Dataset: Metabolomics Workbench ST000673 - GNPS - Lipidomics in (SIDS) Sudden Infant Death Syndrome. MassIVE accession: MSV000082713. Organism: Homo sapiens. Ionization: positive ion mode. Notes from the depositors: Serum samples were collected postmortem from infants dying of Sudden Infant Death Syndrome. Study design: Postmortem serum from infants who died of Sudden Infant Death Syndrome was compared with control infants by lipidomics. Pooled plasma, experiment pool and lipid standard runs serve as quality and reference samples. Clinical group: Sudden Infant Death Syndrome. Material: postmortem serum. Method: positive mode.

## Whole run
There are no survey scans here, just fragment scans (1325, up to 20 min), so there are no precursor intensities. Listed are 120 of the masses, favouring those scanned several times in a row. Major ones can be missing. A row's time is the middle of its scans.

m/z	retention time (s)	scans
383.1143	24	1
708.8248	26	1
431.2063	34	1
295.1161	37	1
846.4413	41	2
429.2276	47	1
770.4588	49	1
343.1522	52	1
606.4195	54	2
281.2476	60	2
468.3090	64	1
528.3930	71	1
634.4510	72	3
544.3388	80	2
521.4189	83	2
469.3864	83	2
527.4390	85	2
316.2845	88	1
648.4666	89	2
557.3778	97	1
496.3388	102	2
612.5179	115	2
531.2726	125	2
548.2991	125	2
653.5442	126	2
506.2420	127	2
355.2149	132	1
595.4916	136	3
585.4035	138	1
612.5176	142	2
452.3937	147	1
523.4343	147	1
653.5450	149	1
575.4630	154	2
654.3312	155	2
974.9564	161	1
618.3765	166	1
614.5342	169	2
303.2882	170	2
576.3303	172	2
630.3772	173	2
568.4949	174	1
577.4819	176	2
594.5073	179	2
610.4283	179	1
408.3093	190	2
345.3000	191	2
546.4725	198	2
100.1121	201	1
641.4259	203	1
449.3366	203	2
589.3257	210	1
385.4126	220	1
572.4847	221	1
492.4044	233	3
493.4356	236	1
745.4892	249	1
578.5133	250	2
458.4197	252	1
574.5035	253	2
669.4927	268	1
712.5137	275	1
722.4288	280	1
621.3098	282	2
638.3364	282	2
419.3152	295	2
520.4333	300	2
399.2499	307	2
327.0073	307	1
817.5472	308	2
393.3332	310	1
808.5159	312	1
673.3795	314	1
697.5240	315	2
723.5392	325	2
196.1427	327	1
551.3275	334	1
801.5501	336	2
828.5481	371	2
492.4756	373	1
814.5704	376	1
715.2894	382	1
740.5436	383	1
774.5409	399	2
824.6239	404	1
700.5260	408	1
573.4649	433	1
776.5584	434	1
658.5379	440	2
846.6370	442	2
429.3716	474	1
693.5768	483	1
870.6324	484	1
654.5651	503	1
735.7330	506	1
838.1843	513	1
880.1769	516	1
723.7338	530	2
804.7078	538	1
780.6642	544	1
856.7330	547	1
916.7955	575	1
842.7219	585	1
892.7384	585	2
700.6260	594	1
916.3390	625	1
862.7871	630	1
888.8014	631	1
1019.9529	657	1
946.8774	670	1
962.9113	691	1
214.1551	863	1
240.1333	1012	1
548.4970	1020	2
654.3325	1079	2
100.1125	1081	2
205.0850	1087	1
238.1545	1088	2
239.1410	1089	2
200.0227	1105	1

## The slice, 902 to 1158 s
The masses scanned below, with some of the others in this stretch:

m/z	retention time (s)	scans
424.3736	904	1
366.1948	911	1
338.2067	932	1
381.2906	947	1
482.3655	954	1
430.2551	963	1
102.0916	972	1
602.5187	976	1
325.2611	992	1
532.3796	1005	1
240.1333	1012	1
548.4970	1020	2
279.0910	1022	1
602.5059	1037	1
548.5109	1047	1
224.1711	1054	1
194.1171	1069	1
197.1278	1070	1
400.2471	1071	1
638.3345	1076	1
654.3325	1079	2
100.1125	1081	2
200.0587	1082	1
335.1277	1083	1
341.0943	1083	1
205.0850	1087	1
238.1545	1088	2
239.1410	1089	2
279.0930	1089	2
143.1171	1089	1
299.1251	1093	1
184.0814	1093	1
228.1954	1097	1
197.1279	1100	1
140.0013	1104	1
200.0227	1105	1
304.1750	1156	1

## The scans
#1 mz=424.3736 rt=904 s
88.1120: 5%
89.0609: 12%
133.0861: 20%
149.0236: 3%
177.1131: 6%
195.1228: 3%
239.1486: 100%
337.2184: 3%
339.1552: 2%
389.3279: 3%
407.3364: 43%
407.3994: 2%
Low-mass fragments fit 89.0609 C4H9O2+, 88.1120 C5H14N+.

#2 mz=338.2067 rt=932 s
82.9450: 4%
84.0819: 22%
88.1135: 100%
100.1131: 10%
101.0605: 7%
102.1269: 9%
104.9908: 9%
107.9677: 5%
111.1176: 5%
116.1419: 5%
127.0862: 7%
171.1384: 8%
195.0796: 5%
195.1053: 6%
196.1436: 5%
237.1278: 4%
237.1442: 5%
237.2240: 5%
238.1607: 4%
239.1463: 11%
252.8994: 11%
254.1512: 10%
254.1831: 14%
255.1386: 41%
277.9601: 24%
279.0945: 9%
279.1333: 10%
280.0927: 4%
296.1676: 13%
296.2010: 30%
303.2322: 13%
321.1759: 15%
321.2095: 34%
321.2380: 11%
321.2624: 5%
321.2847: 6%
Neutral losses: C3H9N to 279.1333. Low-mass fragments fit 111.1176 C8H15+, 102.1269 C6H16N+, 101.0605 C5H9O2+, 100.1131 C6H14N+, 84.0819 C5H10N+. Commonly read as 84.0819 (lysine or pipecolate immonium), though other structures fit.

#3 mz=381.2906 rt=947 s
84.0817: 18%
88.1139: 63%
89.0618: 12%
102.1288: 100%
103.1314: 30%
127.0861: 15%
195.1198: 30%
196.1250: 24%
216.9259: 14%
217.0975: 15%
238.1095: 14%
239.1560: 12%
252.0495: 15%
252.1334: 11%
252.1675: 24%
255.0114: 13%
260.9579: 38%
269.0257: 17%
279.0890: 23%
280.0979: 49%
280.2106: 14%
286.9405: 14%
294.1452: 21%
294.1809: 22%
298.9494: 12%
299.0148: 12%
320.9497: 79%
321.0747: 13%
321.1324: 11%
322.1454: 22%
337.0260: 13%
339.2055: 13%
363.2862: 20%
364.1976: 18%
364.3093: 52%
Low-mass fragments fit 102.1288 C6H16N+, 84.0817 C5H10N+. Commonly read as 84.0817 (lysine or pipecolate immonium), though other structures fit.

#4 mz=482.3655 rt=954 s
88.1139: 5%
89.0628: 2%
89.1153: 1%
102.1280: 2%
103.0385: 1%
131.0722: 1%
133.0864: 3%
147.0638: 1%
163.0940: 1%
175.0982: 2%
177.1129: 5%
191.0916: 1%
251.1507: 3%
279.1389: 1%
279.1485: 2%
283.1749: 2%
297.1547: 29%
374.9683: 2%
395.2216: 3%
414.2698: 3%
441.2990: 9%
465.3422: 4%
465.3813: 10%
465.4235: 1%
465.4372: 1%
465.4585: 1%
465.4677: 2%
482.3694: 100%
Neutral losses: NH3 to 465.3422. Low-mass fragments fit 102.1280 C6H16N+.

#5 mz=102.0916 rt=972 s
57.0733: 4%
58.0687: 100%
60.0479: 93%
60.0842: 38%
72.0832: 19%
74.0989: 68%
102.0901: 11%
Tentative composition C5H12NO+.

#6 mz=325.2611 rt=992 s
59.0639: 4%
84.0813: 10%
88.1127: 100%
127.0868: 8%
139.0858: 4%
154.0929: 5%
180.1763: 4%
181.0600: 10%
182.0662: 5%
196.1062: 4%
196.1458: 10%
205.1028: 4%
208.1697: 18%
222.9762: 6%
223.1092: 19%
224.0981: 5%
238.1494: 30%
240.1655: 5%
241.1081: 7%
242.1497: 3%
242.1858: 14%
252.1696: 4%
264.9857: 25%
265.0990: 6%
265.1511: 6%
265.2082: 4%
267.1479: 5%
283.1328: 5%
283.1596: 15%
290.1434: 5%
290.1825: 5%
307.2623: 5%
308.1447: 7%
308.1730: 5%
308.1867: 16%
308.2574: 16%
Low-mass fragments fit 88.1127 C5H14N+, 84.0813 C5H10N+.

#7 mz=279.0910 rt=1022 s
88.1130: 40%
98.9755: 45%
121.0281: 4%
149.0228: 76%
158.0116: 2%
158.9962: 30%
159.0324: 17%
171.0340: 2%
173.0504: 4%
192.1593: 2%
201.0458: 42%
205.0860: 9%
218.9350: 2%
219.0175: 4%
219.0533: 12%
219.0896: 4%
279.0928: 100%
Likely metal adduct ion. (p = 0.56)

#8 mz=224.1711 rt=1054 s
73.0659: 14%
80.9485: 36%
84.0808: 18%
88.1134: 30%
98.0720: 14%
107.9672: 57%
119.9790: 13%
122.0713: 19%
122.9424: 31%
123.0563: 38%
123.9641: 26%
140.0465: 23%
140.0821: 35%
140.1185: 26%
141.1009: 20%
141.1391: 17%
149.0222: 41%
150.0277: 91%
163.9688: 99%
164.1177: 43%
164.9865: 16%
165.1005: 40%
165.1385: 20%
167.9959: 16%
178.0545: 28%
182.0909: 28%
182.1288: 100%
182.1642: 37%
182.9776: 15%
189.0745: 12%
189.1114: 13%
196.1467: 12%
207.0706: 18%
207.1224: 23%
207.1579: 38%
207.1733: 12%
No confident match or formula.

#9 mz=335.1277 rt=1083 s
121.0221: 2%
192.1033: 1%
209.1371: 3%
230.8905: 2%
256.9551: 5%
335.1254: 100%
Tentative composition C19H20NaO4+. Another ion of the same compound would help confirm this.

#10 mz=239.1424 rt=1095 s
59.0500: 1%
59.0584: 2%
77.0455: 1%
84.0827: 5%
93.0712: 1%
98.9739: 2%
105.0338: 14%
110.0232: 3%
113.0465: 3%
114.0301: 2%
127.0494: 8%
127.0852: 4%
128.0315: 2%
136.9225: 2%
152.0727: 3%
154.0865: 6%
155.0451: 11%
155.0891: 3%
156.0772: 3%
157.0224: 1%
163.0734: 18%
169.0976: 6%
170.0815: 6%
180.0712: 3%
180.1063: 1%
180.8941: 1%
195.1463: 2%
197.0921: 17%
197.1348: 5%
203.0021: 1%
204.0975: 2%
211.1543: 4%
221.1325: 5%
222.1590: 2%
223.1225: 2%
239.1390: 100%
Neutral losses: H2O to 221.1325. Low-mass fragments fit 59.0500 C3H7O+.

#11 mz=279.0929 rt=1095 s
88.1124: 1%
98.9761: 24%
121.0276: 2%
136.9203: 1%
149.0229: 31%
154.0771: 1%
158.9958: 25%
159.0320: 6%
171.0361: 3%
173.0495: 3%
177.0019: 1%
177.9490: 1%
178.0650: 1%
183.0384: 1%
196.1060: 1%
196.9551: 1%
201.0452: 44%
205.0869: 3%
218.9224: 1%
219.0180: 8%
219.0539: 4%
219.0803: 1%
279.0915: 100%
Triphenylphosphine oxide, O=P(c1ccccc1)(c1ccccc1)c1ccccc1 or a close isomer (C18H15OP, [M+H]+).

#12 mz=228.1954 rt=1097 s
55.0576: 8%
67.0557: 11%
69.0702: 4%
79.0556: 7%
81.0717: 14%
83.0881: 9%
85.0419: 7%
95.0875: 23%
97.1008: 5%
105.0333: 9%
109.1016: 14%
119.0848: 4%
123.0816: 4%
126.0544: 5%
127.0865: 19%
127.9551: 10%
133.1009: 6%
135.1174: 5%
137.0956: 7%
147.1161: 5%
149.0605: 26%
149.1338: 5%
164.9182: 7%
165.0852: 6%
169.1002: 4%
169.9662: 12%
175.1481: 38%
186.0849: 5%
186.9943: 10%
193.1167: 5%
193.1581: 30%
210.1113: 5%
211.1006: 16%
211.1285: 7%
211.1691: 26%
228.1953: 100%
Ion formula C13H26NO2+; adduct and structure open. This scan alone may not settle the call.

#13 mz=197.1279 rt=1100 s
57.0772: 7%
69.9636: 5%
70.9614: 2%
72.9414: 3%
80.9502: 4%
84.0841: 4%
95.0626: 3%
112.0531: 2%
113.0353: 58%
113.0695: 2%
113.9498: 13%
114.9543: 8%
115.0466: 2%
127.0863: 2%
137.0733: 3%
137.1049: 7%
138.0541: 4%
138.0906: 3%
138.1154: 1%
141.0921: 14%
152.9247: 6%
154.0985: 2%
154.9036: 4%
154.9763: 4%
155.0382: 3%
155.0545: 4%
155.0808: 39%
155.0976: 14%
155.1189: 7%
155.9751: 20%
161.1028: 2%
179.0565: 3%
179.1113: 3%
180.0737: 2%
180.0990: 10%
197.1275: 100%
Tentative composition C10H17N2O2+. (p = 0.70).
Peak assignments:
113.0353 C4H5N2O2+ (loss of C6H12)
138.0541 C7H8NO2+ (loss of C3H9N)
138.0906 C8H12NO+ (loss of C2H5NO)
141.0921 C8H13O2+ (loss of C2H4N2)
155.0808 C7H11N2O2+ (loss of C3H6)
155.1189 C8H15N2O+ (loss of C2H2O)
197.1275 C10H17N2O2+ precursor

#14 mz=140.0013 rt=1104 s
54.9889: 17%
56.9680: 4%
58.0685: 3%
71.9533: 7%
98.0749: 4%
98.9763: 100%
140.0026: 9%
Likely inorganic or metal-containing ion. (p = 0.80)

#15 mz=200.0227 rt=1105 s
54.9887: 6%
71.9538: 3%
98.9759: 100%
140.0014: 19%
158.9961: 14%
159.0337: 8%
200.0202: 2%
Probably not a sample metabolite as such: calcium adduct ion, CaC6H10NO4+. (p = 0.80)

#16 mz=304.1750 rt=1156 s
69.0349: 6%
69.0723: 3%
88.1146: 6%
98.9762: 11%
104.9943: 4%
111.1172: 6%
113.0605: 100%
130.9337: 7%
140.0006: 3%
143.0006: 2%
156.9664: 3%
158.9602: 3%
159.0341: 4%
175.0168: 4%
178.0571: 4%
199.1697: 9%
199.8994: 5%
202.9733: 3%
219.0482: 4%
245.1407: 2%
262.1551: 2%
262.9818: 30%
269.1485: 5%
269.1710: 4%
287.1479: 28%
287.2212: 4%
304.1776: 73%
C14H26NO6+; most likely C14H22O6 as [M+NH4]+. No structure assigned. (p = 0.88).
Peak assignments:
111.1172 C8H15+
113.0605 C6H9O2+
199.1697 C12H23O2+
287.1479 C14H23O6+ (loss of NH3)
304.1776 C14H26NO6+ precursor
Candidates for C14H22O6 [M+NH4]+, with the chance of each:
C=C(C)C(=O)OCCOCCOCCOC(=O)C(=C)C, p=62%
something else, p=38%

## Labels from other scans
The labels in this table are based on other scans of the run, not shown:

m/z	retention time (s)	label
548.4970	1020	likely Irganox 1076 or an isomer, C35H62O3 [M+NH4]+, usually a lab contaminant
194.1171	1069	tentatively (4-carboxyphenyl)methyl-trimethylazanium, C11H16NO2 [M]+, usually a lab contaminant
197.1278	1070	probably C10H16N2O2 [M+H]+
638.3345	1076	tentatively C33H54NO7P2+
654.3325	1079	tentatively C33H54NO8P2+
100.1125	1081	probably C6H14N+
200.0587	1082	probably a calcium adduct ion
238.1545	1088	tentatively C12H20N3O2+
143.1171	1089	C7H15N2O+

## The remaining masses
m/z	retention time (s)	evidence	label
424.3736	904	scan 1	not assigned
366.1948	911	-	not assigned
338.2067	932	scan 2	not assigned
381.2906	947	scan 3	not assigned
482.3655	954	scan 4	not assigned
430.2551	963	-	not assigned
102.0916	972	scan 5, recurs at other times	tentatively C5H12NO+ (perhaps background, or a peak's tail)
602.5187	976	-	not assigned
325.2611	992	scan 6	not assigned
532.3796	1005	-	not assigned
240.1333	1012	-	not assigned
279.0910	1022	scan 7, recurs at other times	probably a metal adduct ion (perhaps background, or a peak's tail)
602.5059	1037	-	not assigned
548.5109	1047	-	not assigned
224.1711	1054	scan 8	not assigned
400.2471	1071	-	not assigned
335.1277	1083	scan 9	tentatively C19H20NaO4+
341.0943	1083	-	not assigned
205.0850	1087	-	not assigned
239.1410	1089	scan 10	not assigned
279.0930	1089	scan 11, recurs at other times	likely Triphenylphosphine oxide or an isomer, C18H15OP [M+H]+, usually a lab contaminant (perhaps background, or a peak's tail)
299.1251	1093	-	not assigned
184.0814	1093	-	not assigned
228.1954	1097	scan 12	probably C13H26NO2+
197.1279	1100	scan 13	tentatively C10H17N2O2+
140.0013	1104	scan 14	probably an inorganic or metal-containing ion
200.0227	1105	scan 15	probably a calcium adduct ion
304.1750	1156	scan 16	probably C14H22O6 [M+NH4]+